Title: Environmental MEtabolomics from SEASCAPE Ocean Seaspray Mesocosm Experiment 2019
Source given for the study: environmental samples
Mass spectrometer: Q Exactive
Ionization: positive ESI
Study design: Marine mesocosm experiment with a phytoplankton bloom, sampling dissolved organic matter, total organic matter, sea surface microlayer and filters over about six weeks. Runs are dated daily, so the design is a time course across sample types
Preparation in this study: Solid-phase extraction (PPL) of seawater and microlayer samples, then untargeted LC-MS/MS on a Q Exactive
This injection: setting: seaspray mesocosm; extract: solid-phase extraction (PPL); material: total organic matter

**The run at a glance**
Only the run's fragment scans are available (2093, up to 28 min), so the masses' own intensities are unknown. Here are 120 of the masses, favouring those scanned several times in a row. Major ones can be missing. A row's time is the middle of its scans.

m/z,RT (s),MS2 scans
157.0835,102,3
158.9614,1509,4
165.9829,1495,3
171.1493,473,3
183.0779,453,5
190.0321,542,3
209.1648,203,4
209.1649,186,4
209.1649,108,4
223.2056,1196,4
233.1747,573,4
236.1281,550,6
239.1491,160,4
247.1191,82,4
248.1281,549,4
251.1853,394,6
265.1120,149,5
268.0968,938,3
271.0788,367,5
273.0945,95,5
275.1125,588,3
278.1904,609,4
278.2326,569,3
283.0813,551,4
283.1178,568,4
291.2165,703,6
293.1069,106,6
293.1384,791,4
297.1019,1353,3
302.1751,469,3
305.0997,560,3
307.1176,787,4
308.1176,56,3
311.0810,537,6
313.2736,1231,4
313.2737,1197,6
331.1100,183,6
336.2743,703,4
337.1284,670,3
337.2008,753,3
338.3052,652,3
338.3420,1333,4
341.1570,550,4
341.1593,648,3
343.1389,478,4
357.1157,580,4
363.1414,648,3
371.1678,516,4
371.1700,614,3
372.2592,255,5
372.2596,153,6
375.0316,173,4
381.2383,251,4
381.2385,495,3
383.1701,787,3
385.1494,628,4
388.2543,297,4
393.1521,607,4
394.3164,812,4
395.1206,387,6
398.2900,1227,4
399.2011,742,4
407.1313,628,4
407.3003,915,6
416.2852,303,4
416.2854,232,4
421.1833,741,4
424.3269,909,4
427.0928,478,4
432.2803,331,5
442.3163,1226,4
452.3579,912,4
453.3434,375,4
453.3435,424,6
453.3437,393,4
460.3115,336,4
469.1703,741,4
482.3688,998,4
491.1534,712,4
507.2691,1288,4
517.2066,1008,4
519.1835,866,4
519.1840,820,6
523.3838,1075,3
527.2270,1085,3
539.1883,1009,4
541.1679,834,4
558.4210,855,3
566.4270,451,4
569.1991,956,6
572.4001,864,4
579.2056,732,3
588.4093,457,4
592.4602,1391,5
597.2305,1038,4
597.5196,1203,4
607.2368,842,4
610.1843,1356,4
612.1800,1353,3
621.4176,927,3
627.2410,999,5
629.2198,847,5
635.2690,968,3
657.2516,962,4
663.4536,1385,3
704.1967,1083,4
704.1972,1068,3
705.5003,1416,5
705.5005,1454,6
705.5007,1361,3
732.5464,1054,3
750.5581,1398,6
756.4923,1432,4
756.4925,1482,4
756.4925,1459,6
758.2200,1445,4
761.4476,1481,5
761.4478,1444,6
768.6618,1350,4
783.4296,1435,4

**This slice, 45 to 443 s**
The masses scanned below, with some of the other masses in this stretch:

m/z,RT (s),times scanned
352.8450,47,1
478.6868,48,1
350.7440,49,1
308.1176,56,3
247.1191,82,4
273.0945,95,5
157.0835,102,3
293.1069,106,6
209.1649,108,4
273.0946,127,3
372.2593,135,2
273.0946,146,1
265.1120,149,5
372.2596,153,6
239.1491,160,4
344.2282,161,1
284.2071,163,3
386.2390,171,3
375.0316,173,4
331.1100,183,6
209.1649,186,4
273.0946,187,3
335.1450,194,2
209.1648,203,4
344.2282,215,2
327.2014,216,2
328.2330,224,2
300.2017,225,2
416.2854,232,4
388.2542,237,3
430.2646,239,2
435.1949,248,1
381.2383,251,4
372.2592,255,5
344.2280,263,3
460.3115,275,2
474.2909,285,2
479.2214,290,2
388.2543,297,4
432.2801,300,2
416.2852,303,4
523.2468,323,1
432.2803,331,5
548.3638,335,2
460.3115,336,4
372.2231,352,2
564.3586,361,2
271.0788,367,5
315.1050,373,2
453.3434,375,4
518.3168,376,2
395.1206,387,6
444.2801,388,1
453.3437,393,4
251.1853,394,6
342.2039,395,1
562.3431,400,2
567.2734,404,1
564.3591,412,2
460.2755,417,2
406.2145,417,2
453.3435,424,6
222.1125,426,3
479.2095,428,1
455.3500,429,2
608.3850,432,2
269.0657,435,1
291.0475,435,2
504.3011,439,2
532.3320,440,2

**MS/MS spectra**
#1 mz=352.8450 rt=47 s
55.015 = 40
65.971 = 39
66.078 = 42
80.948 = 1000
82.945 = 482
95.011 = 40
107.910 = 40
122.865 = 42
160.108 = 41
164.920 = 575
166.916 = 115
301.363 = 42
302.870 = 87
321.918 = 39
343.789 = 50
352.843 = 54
Likely inorganic or metal-containing ion.

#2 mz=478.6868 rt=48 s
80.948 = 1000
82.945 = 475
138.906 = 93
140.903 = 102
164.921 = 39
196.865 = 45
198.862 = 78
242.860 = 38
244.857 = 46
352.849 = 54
Likely inorganic or metal-containing ion.

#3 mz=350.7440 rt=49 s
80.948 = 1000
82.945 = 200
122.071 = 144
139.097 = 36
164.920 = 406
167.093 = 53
Likely inorganic or metal-containing ion.

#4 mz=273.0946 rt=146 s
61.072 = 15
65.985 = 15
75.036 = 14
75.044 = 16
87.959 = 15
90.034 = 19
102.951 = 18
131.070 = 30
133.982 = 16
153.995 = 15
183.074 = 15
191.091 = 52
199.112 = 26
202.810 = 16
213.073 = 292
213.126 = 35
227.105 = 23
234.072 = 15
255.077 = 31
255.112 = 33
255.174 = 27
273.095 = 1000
Precursor loses C2H4O2 to 213.073. Fragments with one fitting formula: 131.070 C6H11O3+, 90.034 C6H4N+, 75.044 C3H7O2+. Formula candidates: C16H17O2S+ 0.11.

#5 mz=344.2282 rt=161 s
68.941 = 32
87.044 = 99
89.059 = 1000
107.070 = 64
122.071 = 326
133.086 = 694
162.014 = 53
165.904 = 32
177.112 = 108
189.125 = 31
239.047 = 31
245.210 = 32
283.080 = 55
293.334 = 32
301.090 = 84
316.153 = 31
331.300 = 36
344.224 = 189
[M+NH4]+ of C14H30O8, probably heptaethylene glycol, OCCOCCOCCOCCOCCOCCOCCO. Likely class: Organooxygen compounds. This scan alone may not settle the call.
Assigned peaks:
  m/z 87.044 C4H7O2+
  m/z 89.059 C4H9O2+ (piece *CCOCCO)
  m/z 107.070 C4H11O3+ (piece *OCCOCCO)
  m/z 133.086 C6H13O3+ (piece *CCOCCOCCO)
  m/z 177.112 C8H17O4+ (piece *CCOCCOCCOCCO)
  m/z 344.224 precursor
Chance of each structure for C14H30O8 [M+NH4]+:
  heptaethylene glycol, OCCOCCOCCOCCOCCOCCOCCO: 0.88
  not listed: 0.12

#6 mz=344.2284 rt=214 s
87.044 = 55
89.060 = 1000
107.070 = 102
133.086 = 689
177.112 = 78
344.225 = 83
[M+NH4]+ of C14H30O8: heptaethylene glycol, OCCOCCOCCOCCOCCOCCOCCO. Likely class: Organooxygen compounds.
Assigned peaks:
  m/z 87.044 C4H7O2+
  m/z 89.060 C4H9O2+ (piece *CCOCCO)
  m/z 107.070 C4H11O3+ (piece *OCCOCCO)
  m/z 133.086 C6H13O3+ (piece *CCOCCOCCO)
  m/z 177.112 C8H17O4+ (piece *CCOCCOCCOCCO)
  m/z 344.225 precursor
Chance of each structure for C14H30O8 [M+NH4]+:
  heptaethylene glycol, OCCOCCOCCOCCOCCOCCOCCO: 0.94
  not listed: 0.06

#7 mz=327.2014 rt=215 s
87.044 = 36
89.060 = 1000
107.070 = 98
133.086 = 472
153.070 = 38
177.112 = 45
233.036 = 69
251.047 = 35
Comes out with scan 6, and the two masses fit one molecule, C14H30O8, as [M+NH4]+ there and [M+H]+ here. Tentatively heptaethylene glycol, OCCOCCOCCOCCOCCOCCOCCO (C14H30O8, [M+H]+). Likely class: Organooxygen compounds.
Assigned peaks:
  m/z 89.060 C4H9O2+
  m/z 107.070 C4H11O3+
  m/z 133.086 C6H13O3+
  m/z 177.112 C8H17O4+
Chance of each structure for C14H30O8 [M+H]+:
  heptaethylene glycol, OCCOCCOCCOCCOCCOCCOCCO: 0.57
  not listed: 0.43

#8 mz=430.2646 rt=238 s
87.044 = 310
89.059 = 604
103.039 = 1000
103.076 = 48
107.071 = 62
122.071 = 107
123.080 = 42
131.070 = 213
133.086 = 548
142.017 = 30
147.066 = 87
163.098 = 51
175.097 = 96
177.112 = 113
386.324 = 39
Tentatively CCOC(=O)COCCOCCOCCOCCOCCOCCOCCO (C18H36O10, [M+NH4]+). Likely class: Carboxylic acids and derivatives.
Assigned peaks:
  m/z 87.044 C4H7O2+
  m/z 89.059 C4H9O2+
  m/z 103.039 C4H7O3+
  m/z 103.076 C5H11O2+
  m/z 107.071 C4H11O3+
  m/z 123.080 C8H11O+
  m/z 131.070 C6H11O3+
  m/z 133.086 C6H13O3+
  m/z 147.066 C6H11O4+
  m/z 175.097 C8H15O4+
  m/z 177.112 C8H17O4+
Chance of each structure for C18H36O10 [M+NH4]+:
  CCOC(=O)COCCOCCOCCOCCOCCOCCOCCO: 0.69
  COC(=O)CCOCCOCCOCCOCCOCCOCCOCCO: 0.05
  not listed: 0.26

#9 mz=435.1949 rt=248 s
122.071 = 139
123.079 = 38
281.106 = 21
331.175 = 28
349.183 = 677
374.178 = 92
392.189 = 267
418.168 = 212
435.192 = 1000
Precursor loses NH3 to 418.168, HNCO to 392.189. Fragments with one fitting formula: 122.071 C6H8N3+.

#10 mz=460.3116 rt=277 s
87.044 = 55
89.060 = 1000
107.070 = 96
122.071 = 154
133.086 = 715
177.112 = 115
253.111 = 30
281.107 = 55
Likely formula C20H42O10 ([M+NH4]+, ion C20H46NO10+). Likely class: Organooxygen compounds.
Assigned peaks:
  m/z 87.044 C4H7O2+
  m/z 89.060 C4H9O2+
  m/z 107.070 C4H11O3+
  m/z 133.086 C6H13O3+
  m/z 177.112 C8H17O4+
Chance of each structure for C20H42O10 [M+NH4]+:
  OCCOCCOCCOCCOCCCCOCCOCCOCCOCCO: 0.48
  PEG-10EO, CCOCCOCCOCCOCCOCCOCCOCCOCCOCCO: 0.08
  not listed: 0.44

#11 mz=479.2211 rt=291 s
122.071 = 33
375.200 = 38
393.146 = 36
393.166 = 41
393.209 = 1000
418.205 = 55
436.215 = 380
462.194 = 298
Precursor loses NH3 to 462.194, HNCO to 436.215.

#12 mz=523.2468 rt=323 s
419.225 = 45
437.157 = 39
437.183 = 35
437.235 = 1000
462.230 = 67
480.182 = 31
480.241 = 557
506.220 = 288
Precursor loses NH3 to 506.220, HNCO to 480.241. Formula candidates: C28H36N4O4P+ 0.16.

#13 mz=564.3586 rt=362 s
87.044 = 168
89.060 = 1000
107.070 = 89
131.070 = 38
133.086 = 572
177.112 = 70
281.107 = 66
Tentative: dodecaethylene glycol (C24H50O13, [M+NH4]+), OCCOCCOCCOCCOCCOCCOCCOCCOCCOCCOCCOCCO, or a close isomer.
Assigned peaks:
  m/z 87.044 C4H7O2+
  m/z 89.060 C4H9O2+
  m/z 131.070 C6H11O3+
  m/z 133.086 C6H13O3+
  m/z 177.112 C8H17O4+

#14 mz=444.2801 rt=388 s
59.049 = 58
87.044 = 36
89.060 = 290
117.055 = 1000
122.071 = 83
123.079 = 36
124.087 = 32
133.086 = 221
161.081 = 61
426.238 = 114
Tentatively CCOCCOCCOCCOCCOCCOCCOCCOCC(=O)OC (C19H38O10, [M+NH4]+). Likely class: Carboxylic acids and derivatives.
Assigned peaks:
  m/z 59.049 C3H7O+
  m/z 89.060 C4H9O2+
  m/z 117.055 C5H9O3+
  m/z 133.086 C6H13O3+
  m/z 161.081 C7H13O4+
Chance of each structure for C19H38O10 [M+NH4]+:
  CCOCCOCCOCCOCCOCCOCCOCCOCC(=O)OC: 0.52
  CCOC(=O)CCOCCOCCOCCOCCOCCOCCOCCO: 0.04
  not listed: 0.44

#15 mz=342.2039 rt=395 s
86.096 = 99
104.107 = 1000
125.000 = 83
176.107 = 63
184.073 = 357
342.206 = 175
Likely formula C14H32NO6P ([M+H]+, ion C14H33NO6P+). Likely class: Glycerophospholipids.
Assigned peaks:
  m/z 86.096 C5H12N+
  m/z 104.107 C5H14NO+
  m/z 125.000 C2H6O4P+
  m/z 176.107 C11H14NO+
  m/z 184.073 C5H15NO4P+
  m/z 342.206 precursor
Chance of each structure:
  CCCCCCOCC(O)COP(=O)([O-])OCC[N+](C)(C)C as [M+H]+ (in silico): 0.14
  CCCOCC(COP(=O)(O)OCC[N+](C)(C)C)OCCC as [M+H]+: 0.05
  CCCCCCOC(CO)COP(=O)([O-])OCC[N+](C)(C)C as [M+H]+ (in silico): 0.03
  not listed: 0.78

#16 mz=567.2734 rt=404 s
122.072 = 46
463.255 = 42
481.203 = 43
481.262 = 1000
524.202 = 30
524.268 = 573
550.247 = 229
Precursor loses NH3 to 550.247, HNCO to 524.268.

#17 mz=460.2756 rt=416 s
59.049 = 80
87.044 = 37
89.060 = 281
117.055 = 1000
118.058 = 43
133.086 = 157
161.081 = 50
[M+NH4]+ of C19H38O11, probably COC(=O)COCCOCCOCCOCCOCCOCCOCCOCCO. Likely class: Carboxylic acids and derivatives.
Assigned peaks:
  m/z 59.049 C3H7O+
  m/z 89.060 C4H9O2+ (piece *CCOCCO)
  m/z 117.055 C5H9O3+
  m/z 133.086 C6H13O3+ (piece *CCOCCOCCO)
  m/z 161.081 C7H13O4+
Chance of each structure for C19H38O11 [M+NH4]+:
  COC(=O)COCCOCCOCCOCCOCCOCCOCCOCCO: 0.73
  O=C(O)CCOCCOCCOCCOCCOCCOCCOCCOCCO: 0.05
  not listed: 0.22

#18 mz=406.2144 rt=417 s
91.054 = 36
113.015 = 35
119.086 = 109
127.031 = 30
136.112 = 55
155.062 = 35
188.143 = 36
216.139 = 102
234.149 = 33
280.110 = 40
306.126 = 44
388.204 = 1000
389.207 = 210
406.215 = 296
Likely formula C23H32ClNO3 ([M+H]+, ion C23H33ClNO3+).
Assigned peaks:
  m/z 119.086 C9H11+
  m/z 136.112 C9H14N+
  m/z 216.139 C14H18NO+
  m/z 306.126 C17H21ClNO2+
  m/z 388.204 C23H31ClNO2+
  m/z 406.215 precursor
Chance of each structure for C23H32ClNO3 [M+H]+:
  halichlorine, CC1C=CC(O)C=C(Cl)CCOC(=O)C2=CCC3CCCC4(CCCC14)N3C2: 0.19
  not listed: 0.81

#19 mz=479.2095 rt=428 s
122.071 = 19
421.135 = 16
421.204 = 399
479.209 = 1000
Tentatively COC(=O)COCCOCCOCCOCCOCCOCCOCCOCC(=O)O (C19H36O12, [M+Na]+).
Assigned peaks:
  m/z 421.204 C17H34NaO10+
  m/z 479.209 precursor
Chance of each structure for C19H36O12 [M+Na]+:
  COC(=O)COCCOCCOCCOCCOCCOCCOCCOCC(=O)O: 0.64
  not listed: 0.36

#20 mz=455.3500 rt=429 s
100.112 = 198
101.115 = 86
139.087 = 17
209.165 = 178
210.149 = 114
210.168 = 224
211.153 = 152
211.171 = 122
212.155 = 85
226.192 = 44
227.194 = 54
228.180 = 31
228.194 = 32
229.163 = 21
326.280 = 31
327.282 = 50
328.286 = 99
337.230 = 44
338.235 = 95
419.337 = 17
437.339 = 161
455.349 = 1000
Tentative composition C24H45N4O4+. What was isolated is the M+2 isotope of that ion.

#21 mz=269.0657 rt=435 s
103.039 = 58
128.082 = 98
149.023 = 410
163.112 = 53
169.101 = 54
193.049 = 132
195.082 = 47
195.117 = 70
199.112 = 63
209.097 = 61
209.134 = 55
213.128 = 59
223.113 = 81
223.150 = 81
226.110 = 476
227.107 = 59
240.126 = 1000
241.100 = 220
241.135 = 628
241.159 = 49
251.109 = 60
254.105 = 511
Ion formula C12H13O7+; adduct and structure open. This scan alone may not settle the call.

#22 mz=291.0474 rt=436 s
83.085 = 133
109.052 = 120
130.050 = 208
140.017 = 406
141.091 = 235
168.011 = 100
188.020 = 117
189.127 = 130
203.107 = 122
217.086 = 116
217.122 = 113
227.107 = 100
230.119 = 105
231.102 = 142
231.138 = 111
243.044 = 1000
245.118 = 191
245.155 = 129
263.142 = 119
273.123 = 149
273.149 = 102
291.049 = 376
Tentative composition C10H15N2O4S2+.
Assigned peaks:
  m/z 83.085 C6H11+
  m/z 109.052 C6H7NO+•
  m/z 130.050 C5H8NO3+
  m/z 140.017 C6H6NOS+
  m/z 141.091 C8H13O2+
  m/z 168.011 C7H6NO2S+
  m/z 188.020 C7H10NOS2+
  m/z 243.044 C9H11N2O4S+
  m/z 291.049 precursor

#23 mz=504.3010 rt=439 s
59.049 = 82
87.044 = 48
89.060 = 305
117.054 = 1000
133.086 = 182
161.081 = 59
[M+NH4]+ of C21H42O12, probably COC(=O)COCCOCCOCCOCCOCCOCCOCCOCCOCCO. Likely class: Carboxylic acids and derivatives.
Assigned peaks:
  m/z 59.049 C3H7O+
  m/z 87.044 C4H7O2+
  m/z 89.060 C4H9O2+ (piece *CCOCCO)
  m/z 117.054 C5H9O3+
  m/z 133.086 C6H13O3+ (piece *CCOCCOCCO)
  m/z 161.081 C7H13O4+
Chance of each structure for C21H42O12 [M+NH4]+:
  COC(=O)COCCOCCOCCOCCOCCOCCOCCOCCOCCO: 0.79
  not listed: 0.21

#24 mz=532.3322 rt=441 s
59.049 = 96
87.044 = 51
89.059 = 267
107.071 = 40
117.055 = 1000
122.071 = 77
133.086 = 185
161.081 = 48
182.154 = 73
Likely formula C23H46O12 ([M+NH4]+, ion C23H50NO12+). Likely class: Carboxylic acids and derivatives.
Assigned peaks:
  m/z 59.049 C3H7O+
  m/z 87.044 C4H7O2+
  m/z 89.059 C4H9O2+
  m/z 117.055 C5H9O3+
  m/z 133.086 C6H13O3+
  m/z 161.081 C7H13O4+
  m/z 182.154 C11H20NO+
Chance of each structure for C23H46O12 [M+NH4]+:
  CCOCCOCCOCCOCCOCCOCCOCCOCCOCCOCC(=O)OC: 0.43
  not listed: 0.57

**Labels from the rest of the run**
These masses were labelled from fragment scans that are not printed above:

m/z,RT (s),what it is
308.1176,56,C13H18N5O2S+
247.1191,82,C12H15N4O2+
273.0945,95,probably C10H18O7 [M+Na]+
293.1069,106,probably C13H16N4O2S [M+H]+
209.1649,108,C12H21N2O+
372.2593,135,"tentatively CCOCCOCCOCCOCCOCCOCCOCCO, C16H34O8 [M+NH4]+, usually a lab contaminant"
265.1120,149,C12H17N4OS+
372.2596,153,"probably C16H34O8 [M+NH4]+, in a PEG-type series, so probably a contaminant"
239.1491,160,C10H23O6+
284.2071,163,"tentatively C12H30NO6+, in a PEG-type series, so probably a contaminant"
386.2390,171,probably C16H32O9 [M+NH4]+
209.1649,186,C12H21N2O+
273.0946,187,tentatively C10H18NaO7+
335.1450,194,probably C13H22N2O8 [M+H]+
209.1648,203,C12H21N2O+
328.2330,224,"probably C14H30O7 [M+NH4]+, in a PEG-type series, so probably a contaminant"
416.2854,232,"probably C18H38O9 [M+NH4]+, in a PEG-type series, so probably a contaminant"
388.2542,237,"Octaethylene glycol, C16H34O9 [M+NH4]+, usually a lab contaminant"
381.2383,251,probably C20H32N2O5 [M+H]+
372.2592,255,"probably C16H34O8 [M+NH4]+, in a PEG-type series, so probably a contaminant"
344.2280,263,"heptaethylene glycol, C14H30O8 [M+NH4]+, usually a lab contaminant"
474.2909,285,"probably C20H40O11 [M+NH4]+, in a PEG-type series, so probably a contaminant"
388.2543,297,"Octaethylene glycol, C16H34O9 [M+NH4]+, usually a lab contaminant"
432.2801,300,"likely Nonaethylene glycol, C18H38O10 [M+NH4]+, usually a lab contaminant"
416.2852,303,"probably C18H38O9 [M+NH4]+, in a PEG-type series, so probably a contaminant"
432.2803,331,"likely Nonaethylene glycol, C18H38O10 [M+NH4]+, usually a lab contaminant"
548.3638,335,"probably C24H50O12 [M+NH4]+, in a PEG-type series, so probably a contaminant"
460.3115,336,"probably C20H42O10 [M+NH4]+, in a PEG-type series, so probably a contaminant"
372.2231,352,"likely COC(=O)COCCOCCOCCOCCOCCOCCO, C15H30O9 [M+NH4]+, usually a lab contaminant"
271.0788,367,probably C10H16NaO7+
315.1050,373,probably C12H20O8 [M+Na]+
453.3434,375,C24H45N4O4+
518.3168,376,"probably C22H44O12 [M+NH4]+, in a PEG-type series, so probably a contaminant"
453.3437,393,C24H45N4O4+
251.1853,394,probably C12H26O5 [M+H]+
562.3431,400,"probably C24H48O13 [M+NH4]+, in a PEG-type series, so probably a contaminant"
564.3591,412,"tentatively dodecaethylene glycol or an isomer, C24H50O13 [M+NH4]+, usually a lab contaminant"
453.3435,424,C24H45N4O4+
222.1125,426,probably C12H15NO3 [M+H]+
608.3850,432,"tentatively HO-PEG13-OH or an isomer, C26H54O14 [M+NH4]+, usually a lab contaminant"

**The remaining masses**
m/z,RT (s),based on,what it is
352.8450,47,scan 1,probably an inorganic or metal-containing ion
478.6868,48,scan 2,probably an inorganic or metal-containing ion
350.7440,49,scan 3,probably an inorganic or metal-containing ion
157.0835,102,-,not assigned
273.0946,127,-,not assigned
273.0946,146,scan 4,not assigned
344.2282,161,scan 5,"likely heptaethylene glycol, C14H30O8 [M+NH4]+, usually a lab contaminant"
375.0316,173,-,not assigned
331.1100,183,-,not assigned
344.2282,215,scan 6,"heptaethylene glycol, C14H30O8 [M+NH4]+, usually a lab contaminant"
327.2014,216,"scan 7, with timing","probably [M+H]+ of the molecule that gives 344.2282 (heptaethylene glycol), usually a lab contaminant"
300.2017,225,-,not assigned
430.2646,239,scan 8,"tentatively CCOC(=O)COCCOCCOCCOCCOCCOCCOCCO, C18H36O10 [M+NH4]+, usually a lab contaminant"
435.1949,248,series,"probably a PEG-type polymer or detergent, one of a series 44.026 Da apart in neutral mass"
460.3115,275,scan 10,"probably C20H42O10 [M+NH4]+, in a PEG-type series, so probably a contaminant"
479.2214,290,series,"probably a PEG-type polymer or detergent, one of a series 44.026 Da apart in neutral mass"
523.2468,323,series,"probably a PEG-type polymer or detergent, one of a series 44.026 Da apart in neutral mass"
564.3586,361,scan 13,"tentatively dodecaethylene glycol or an isomer, C24H50O13 [M+NH4]+, usually a lab contaminant"
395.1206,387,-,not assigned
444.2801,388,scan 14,"tentatively CCOCCOCCOCCOCCOCCOCCOCCOCC(=O)OC, C19H38O10 [M+NH4]+, usually a lab contaminant"
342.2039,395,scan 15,probably C14H32NO6P [M+H]+
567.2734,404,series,"probably a PEG-type polymer or detergent, one of a series 44.026 Da apart in neutral mass"
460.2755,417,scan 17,"likely COC(=O)COCCOCCOCCOCCOCCOCCOCCOCCO, C19H38O11 [M+NH4]+, usually a lab contaminant"
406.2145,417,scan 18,probably C23H32ClNO3 [M+H]+
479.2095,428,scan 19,"tentatively COC(=O)COCCOCCOCCOCCOCCOCCOCCOCC(=O)O, C19H36O12 [M+Na]+, usually a lab contaminant"
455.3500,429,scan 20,perhaps an isotope peak of C24H45N4O4+
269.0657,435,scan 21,probably C12H13O7+
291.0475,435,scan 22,tentatively C10H15N2O4S2+
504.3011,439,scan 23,"likely COC(=O)COCCOCCOCCOCCOCCOCCOCCOCCOCCO, C21H42O12 [M+NH4]+, usually a lab contaminant"
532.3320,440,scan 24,probably C23H46O12 [M+NH4]+

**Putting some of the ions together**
- At 215 s, 2 masses probably come from one molecule, heptaethylene glycol (C14H30O8), usually a lab contaminant: 344.2282 [M+NH4]+ and 327.2014 [M+H]+.